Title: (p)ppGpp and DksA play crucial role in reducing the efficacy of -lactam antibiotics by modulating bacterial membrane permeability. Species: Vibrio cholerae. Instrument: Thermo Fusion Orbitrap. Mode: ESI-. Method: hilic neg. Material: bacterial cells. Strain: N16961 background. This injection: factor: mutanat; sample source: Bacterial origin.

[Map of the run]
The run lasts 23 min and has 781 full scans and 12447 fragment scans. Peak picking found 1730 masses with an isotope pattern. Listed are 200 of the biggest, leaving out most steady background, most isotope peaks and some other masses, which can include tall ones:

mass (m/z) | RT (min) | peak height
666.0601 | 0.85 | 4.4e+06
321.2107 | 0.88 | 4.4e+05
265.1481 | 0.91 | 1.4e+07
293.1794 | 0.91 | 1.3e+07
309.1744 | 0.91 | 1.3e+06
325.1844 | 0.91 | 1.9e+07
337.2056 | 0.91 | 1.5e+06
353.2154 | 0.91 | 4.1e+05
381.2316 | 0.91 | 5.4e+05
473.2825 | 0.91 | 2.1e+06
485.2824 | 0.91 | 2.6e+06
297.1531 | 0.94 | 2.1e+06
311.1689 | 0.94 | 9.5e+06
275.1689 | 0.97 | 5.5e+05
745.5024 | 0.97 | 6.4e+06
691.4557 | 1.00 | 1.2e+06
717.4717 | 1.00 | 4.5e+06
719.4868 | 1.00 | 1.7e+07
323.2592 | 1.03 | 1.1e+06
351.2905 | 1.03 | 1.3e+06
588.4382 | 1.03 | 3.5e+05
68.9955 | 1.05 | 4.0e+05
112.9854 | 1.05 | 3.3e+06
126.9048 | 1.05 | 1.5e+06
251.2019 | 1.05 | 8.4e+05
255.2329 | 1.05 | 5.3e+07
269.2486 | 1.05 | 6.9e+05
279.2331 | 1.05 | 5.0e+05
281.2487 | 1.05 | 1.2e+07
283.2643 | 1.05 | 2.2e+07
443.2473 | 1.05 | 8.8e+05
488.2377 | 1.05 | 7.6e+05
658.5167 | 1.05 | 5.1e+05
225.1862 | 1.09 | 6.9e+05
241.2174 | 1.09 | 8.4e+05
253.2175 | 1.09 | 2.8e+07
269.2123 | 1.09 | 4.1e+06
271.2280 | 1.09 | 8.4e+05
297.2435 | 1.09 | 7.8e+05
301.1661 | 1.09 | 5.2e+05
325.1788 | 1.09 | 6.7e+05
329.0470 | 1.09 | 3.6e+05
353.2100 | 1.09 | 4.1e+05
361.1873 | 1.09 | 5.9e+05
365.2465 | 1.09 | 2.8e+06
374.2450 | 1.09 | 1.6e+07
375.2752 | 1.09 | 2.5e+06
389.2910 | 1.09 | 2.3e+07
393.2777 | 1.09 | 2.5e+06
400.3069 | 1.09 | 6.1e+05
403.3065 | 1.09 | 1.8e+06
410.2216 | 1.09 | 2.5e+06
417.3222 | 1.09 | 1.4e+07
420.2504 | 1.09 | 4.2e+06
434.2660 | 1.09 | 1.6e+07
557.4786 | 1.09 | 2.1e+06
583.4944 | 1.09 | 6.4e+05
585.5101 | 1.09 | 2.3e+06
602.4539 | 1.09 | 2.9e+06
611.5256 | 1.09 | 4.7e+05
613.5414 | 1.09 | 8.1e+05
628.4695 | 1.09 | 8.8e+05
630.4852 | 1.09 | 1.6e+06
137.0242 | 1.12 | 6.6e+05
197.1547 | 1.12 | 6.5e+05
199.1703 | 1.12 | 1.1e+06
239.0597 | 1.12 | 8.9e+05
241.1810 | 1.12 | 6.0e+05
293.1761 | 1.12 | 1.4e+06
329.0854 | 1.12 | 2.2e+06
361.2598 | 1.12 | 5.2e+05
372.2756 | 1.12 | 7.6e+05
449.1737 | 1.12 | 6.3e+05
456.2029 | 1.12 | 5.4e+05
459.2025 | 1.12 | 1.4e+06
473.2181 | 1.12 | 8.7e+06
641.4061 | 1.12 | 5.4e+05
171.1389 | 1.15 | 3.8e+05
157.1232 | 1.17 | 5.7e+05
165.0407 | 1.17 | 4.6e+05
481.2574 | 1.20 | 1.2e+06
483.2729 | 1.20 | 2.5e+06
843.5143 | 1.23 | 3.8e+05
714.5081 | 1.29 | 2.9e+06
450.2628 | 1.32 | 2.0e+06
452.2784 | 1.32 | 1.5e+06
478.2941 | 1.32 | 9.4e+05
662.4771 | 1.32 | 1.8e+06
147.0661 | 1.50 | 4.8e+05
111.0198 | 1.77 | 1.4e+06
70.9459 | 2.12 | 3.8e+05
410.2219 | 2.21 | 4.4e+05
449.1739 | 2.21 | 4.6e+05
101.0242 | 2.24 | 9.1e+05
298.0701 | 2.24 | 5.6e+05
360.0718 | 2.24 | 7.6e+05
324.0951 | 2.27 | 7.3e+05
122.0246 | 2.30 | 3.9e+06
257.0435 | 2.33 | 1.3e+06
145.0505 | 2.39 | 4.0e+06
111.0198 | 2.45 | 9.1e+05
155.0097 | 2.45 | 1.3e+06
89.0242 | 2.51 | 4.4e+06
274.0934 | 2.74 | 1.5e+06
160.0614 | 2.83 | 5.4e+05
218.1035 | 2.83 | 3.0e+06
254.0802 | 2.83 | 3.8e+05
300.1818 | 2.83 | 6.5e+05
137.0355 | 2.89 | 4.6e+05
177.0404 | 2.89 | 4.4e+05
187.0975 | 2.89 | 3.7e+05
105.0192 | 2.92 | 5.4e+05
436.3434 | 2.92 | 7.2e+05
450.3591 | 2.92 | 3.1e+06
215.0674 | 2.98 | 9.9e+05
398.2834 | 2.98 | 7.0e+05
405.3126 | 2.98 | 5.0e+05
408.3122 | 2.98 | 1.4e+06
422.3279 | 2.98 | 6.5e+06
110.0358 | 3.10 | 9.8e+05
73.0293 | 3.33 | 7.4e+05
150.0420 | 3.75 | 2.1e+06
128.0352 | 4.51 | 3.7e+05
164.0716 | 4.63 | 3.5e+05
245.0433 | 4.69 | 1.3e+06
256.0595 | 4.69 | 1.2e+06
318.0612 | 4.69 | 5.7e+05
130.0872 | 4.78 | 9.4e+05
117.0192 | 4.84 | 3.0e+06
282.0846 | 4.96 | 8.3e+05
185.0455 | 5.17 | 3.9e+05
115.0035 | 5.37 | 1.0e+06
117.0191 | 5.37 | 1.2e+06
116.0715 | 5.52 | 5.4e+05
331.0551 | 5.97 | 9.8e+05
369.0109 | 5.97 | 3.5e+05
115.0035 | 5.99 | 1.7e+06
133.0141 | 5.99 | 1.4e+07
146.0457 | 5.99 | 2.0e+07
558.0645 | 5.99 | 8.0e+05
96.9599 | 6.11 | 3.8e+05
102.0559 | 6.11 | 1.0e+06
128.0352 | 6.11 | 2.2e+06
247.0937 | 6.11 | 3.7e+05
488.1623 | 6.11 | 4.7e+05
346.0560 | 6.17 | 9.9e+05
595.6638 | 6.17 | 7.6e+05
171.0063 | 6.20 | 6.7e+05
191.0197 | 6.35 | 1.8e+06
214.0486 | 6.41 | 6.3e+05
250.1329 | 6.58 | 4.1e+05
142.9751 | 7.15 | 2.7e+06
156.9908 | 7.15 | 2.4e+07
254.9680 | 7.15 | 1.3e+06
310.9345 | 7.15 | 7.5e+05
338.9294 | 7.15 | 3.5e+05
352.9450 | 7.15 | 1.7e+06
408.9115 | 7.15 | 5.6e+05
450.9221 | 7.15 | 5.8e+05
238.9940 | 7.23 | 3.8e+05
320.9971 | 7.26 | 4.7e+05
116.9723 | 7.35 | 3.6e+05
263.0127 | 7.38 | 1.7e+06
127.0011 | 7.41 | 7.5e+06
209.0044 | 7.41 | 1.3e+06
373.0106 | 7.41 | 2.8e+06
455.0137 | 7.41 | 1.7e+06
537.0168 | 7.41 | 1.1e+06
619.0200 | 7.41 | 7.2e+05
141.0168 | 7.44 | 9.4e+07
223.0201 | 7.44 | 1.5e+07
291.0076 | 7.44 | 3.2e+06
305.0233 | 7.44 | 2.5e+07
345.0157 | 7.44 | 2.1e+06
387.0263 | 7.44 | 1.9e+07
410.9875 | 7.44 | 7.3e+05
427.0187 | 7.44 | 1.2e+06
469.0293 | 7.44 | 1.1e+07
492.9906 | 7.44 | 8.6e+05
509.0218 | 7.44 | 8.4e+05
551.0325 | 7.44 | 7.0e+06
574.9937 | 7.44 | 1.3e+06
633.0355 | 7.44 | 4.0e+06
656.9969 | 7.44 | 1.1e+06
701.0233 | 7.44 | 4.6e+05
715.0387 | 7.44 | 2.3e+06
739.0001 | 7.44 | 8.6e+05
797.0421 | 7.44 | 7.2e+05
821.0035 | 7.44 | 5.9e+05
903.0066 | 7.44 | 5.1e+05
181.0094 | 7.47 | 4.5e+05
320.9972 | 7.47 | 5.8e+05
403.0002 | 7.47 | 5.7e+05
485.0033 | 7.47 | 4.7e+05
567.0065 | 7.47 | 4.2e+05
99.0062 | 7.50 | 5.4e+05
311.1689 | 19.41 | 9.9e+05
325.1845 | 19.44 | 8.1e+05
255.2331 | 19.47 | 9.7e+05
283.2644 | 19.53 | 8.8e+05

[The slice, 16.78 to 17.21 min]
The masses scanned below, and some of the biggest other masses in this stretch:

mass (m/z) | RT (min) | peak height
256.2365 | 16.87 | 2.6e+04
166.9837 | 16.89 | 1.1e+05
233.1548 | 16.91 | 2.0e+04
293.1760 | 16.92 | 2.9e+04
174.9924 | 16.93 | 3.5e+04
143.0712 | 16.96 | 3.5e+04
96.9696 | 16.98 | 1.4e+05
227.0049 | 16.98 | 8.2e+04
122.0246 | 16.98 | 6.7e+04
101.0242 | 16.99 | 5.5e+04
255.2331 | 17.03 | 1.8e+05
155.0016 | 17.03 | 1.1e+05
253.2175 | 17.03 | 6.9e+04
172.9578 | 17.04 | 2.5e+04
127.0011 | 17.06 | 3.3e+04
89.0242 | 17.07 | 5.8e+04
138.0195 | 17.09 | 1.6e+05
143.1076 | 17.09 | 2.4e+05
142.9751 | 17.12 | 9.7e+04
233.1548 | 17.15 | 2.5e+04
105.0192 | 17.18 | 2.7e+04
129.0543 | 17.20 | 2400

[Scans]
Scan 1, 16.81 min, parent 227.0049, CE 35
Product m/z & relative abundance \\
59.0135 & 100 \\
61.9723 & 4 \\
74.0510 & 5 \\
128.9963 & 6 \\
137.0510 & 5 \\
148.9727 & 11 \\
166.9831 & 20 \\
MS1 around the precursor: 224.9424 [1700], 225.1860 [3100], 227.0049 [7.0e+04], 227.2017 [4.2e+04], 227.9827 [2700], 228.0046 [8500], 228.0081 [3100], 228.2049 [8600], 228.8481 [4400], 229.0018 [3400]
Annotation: Precursor loses C2H4O2 to 166.9831. No confident formula. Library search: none.

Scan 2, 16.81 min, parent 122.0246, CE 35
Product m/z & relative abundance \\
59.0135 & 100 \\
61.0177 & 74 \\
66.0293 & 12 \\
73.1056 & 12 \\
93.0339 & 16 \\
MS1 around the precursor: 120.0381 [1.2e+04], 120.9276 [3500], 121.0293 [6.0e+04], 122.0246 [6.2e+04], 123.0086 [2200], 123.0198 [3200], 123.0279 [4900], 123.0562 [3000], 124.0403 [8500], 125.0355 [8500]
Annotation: The ion is C6H4NO2-. This scan alone may not settle the call.

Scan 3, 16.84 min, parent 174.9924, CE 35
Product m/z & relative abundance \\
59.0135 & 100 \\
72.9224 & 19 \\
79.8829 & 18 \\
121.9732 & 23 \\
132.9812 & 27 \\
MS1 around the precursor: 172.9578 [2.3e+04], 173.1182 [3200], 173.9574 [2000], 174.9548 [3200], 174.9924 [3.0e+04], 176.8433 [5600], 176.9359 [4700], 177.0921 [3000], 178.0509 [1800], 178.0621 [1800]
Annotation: Precursor loses C2H2O to 132.9812. No confident formula. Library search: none.

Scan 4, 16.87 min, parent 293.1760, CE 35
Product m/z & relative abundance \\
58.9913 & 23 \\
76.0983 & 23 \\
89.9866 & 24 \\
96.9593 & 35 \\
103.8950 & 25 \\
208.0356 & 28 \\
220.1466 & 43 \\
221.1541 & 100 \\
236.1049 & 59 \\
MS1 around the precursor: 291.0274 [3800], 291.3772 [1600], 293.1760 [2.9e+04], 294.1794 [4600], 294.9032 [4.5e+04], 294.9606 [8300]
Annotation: The ion is C17H25O4-. This scan alone may not settle the call. (p = 0.98).
Peaks:
- 236.1049: C13H16O4-•
- 221.1541: C14H21O2- loss of C3H4O2
- 220.1466: C14H20O2-•

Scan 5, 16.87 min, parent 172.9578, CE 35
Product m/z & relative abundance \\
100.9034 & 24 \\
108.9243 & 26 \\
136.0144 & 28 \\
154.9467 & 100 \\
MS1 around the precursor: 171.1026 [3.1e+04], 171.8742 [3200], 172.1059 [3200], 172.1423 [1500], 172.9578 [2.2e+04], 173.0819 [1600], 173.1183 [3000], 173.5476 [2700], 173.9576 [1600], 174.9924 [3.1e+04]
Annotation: Likely inorganic or metal-containing ion. (p = 0.65)

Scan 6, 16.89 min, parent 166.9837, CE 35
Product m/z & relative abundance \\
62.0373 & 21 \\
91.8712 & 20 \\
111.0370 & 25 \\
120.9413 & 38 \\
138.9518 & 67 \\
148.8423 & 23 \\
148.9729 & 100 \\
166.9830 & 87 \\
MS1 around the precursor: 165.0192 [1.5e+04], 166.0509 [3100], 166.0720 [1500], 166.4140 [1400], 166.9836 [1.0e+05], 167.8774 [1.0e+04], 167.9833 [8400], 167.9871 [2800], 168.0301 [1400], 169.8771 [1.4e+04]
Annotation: Likely inorganic or metal-containing ion. This scan alone may not settle the call. (p = 0.78)

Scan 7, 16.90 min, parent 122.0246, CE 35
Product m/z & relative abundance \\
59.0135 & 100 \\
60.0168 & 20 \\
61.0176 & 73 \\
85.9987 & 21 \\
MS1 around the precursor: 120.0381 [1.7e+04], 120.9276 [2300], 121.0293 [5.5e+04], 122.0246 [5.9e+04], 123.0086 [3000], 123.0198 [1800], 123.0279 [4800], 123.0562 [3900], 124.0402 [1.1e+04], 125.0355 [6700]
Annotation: The ion is C6H4NO2-. This scan alone may not settle the call.

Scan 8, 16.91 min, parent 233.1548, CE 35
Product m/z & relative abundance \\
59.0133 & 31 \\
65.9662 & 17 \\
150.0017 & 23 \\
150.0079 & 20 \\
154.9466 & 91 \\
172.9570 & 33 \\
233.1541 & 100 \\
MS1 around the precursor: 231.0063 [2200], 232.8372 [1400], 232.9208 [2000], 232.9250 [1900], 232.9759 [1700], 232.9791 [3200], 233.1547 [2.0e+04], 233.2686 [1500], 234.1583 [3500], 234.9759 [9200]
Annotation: Tentative composition C15H21O2-. This scan alone may not settle the call. Some main peaks are unassigned, so the spectrum may be mixed.

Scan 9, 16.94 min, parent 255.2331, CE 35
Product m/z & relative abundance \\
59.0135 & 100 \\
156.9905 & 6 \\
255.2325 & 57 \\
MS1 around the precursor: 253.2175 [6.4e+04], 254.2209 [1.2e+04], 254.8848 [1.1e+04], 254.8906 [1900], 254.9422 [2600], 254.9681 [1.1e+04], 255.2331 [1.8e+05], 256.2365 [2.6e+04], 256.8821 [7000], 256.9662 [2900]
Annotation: Ion C16H31O2-, likely [M-H]- of C16H32O2; structure open. This scan alone may not settle the call. (p = 0.77).
Peaks:
- 255.2325: precursor
- 59.0135: C2H3O2-
Chance of each structure for C16H32O2 [M-H]-:
- Tetradecyl acetate, CCCCCCCCCCCCCCOC(C)=O 0.11
- tetradecan-2-yl acetate, CCCCCCCCCCCCC(C)OC(C)=O 0.03
- none of these 0.86

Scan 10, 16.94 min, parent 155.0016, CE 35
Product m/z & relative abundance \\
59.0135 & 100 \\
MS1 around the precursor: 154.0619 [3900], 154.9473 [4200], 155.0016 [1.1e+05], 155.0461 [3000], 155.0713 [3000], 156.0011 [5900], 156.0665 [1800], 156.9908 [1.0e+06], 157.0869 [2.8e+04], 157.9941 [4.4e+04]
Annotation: Tentative composition C3H7O5S-. The call may need more than this one scan. (p = 0.79).
Peaks:
- 59.0135: C2H3O2- loss of CH4O3S
Chance of each structure for C3H8O5S [M-H]-:
- LLQ, O=S(=O)(O)CC(O)CO 0.45
- 2,2-dihydroxypropane-1-sulfonic acid, CC(O)(O)CS(=O)(=O)O 0.03
- none of these 0.52

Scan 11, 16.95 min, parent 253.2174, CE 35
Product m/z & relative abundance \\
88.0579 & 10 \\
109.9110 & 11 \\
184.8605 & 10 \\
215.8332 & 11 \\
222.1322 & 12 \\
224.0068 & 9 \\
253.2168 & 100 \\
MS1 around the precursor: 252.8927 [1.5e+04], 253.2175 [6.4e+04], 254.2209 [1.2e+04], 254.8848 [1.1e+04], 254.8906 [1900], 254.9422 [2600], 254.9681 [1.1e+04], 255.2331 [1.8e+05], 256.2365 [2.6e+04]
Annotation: Tentative composition C16H29O2-.

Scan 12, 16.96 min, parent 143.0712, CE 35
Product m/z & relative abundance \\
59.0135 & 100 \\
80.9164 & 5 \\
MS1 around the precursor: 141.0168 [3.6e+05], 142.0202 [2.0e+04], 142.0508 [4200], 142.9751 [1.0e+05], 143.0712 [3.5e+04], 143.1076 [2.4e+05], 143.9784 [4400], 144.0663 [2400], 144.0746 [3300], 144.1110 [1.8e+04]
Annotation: Ion C7H11O3-, likely [M-H]- of C7H12O3; structure open. (p = 0.81) The spectrum may be mixed.
Peaks:
- 59.0135: C2H3O2- loss of C5H8O

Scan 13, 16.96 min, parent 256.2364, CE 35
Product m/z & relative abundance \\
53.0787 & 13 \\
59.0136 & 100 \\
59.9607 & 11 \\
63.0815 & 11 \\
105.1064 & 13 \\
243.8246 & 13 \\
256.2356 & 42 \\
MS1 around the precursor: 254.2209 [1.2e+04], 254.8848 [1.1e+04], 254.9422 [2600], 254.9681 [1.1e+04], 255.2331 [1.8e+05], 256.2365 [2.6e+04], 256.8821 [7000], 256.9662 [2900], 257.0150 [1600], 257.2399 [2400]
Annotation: The ion is C16H31O2-. What was isolated is the M+1 isotope of that ion. (p = 0.98)

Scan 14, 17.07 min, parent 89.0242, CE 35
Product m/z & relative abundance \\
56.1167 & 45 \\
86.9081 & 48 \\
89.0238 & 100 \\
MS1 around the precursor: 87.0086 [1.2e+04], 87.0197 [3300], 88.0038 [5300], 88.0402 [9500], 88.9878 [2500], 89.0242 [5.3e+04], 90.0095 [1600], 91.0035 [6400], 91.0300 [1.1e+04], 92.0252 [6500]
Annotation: The ion is C3H5O3-. Possibly formed in the source.

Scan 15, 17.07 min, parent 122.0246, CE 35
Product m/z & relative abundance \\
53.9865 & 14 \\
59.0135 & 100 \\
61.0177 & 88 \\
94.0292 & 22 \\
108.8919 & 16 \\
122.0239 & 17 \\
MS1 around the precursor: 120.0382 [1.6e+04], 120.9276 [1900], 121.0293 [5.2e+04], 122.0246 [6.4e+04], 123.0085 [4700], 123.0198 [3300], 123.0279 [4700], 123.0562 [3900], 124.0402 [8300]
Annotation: Tentative composition C6H4NO2-.

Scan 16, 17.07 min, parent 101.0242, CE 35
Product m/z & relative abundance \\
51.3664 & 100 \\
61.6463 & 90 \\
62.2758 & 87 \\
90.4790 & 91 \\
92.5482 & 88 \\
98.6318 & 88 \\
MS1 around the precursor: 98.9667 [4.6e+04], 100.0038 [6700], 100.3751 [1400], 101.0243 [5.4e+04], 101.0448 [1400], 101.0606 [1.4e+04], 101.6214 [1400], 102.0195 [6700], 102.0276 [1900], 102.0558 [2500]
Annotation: The ion is C4H5O3-. This scan alone may not settle the call. Some main peaks are unassigned, so the spectrum may be mixed.

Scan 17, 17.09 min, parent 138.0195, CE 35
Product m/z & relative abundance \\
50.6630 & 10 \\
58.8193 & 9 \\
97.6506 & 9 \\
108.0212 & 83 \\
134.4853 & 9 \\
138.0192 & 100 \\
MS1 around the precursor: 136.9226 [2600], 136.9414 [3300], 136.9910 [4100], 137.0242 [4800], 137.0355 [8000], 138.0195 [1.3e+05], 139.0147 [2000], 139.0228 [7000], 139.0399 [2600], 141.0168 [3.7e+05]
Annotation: The ion is C6H4NO3-. This scan alone may not settle the call.

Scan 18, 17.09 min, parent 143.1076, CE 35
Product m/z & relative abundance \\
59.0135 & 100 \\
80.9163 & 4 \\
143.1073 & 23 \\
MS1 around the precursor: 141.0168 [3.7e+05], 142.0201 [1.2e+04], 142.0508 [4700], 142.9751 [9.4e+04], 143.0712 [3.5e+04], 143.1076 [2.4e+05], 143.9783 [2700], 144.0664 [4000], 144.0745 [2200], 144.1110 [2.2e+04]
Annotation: Ion C8H15O2-, likely [M-H]- of C8H16O2; structure open. (p = 0.80).
Peaks:
- 143.1073: precursor
- 59.0135: C2H3O2- loss of C6H12
Chance of each structure for C8H16O2 [M-H]-:
- Hexyl acetate, CCCCCCOC(C)=O 0.25
- none of these 0.75

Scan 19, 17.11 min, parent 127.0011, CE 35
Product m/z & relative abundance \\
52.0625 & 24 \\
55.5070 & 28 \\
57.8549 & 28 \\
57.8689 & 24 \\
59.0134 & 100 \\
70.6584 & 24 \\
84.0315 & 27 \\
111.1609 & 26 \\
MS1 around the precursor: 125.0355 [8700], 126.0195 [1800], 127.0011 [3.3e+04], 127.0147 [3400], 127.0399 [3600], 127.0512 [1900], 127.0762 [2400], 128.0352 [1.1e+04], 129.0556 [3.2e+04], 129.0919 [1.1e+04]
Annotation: Tentative composition C3H4NaO4-. This ion alone may not settle the call. Some main peaks are unassigned, so the spectrum may be mixed.

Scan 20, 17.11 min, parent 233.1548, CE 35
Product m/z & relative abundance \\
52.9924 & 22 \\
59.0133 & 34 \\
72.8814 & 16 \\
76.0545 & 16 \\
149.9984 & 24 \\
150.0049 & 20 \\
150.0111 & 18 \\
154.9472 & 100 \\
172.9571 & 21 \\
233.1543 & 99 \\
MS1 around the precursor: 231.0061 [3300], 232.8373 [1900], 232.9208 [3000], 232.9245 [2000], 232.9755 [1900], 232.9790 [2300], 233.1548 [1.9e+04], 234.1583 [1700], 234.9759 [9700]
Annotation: The ion is C15H21O2-. This scan alone may not settle the call. Some main peaks are unassigned, so the spectrum may be mixed.

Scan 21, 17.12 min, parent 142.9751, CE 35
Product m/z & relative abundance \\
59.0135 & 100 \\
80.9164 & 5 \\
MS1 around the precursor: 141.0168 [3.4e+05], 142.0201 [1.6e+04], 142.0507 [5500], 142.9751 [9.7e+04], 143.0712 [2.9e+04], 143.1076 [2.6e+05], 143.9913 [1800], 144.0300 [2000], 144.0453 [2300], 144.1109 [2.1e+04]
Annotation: Tentative composition C2H4ClO5-. This ion alone may not settle the call. (p = 0.74) The spectrum may be mixed.

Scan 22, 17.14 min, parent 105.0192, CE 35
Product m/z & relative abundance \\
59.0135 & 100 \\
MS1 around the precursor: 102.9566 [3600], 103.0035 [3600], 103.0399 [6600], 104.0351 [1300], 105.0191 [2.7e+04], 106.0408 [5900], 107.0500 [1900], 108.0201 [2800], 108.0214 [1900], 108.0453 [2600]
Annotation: The ion is C3H5O4-. This scan alone may not settle the call. (p = 0.98).
Peaks:
- 59.0135: C2H3O2- loss of CH2O2

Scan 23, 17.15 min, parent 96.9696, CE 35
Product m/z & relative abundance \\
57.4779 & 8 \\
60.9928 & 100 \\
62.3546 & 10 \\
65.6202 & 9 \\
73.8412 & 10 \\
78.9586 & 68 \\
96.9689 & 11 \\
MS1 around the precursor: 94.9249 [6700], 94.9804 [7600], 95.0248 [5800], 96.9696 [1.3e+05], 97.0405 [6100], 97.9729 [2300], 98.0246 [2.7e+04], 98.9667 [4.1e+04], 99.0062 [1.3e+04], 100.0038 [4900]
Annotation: Ion CH2ClO3-, likely [M-H]- of CH3ClO3; structure open. This scan alone may not settle the call. (p = 0.82).
Peaks:
- 96.9689: precursor
- 78.9586: CClO2- loss of H2O
- 60.9928: CHO3- loss of HCl
Chance of each structure:
- chloromethanetriol, OC(O)(O)Cl as [M-H]- 0.28
- Carbonic acid, O=C(O)O as [M+Cl]- 0.08
- none of these 0.64

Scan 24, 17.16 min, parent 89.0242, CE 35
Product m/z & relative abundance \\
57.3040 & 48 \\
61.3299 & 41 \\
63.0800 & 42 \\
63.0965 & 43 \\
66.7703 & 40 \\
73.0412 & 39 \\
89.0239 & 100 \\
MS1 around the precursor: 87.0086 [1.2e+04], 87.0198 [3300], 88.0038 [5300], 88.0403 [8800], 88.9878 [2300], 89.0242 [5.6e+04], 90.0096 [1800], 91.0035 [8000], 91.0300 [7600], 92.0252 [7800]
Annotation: The ion is C3H5O3-. Possibly formed in the source. Some main peaks are unassigned, so the spectrum may be mixed.

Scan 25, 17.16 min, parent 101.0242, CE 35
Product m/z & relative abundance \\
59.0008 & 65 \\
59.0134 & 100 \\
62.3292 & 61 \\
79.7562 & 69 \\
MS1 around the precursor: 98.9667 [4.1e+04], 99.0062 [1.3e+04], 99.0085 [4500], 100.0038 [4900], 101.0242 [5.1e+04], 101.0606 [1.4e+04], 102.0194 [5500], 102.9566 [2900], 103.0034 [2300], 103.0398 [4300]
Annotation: The ion is C4H5O3-. This scan alone may not settle the call. Some main peaks are unassigned, so the spectrum may be mixed.

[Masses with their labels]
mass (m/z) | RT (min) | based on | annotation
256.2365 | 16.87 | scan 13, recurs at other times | perhaps an isotope peak of C16H31O2- (perhaps background, or a peak's tail)
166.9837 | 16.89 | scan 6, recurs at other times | probably an inorganic or metal-containing ion (perhaps background, or a peak's tail)
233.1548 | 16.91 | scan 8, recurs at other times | tentatively C15H21O2- (the spectrum may be mixed) (perhaps background, or a peak's tail)
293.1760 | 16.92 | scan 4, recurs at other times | probably C17H25O4- (perhaps background, or a peak's tail)
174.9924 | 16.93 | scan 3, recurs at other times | unknown (perhaps background, or a peak's tail)
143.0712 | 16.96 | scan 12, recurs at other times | probably C7H12O3 [M-H]- (the spectrum may be mixed) (perhaps background, or a peak's tail)
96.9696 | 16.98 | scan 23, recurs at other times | probably CH3ClO3 [M-H]- (perhaps background, or a peak's tail)
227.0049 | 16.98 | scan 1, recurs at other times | unknown (perhaps background, or a peak's tail)
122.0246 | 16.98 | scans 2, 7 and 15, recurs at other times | probably C6H4NO2- (perhaps background, or a peak's tail)
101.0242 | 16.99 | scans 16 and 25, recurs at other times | probably C4H5O3- (the spectrum may be mixed) (perhaps background, or a peak's tail)
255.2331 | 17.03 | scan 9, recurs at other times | probably C16H32O2 [M-H]- (perhaps background, or a peak's tail)
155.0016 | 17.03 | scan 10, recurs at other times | tentatively C3H7O5S- (perhaps background, or a peak's tail)
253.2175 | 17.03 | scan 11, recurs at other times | tentatively C16H29O2- (perhaps background, or a peak's tail)
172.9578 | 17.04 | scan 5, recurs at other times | probably an inorganic or metal-containing ion (perhaps background, or a peak's tail)
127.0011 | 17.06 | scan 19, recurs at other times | tentatively C3H4NaO4- (the spectrum may be mixed) (perhaps background, or a peak's tail)
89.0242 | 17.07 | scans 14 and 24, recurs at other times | probably C3H5O3- (perhaps background, or a peak's tail)
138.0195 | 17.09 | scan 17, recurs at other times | probably C6H4NO3- (perhaps background, or a peak's tail)
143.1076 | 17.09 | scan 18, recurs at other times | probably C8H16O2 [M-H]- (perhaps background, or a peak's tail)
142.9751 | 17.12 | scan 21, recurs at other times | tentatively C2H4ClO5- (the spectrum may be mixed) (perhaps background, or a peak's tail)
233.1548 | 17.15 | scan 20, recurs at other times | probably C15H21O2- (the spectrum may be mixed) (perhaps background, or a peak's tail)
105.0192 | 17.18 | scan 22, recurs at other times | probably C3H5O4- (perhaps background, or a peak's tail)
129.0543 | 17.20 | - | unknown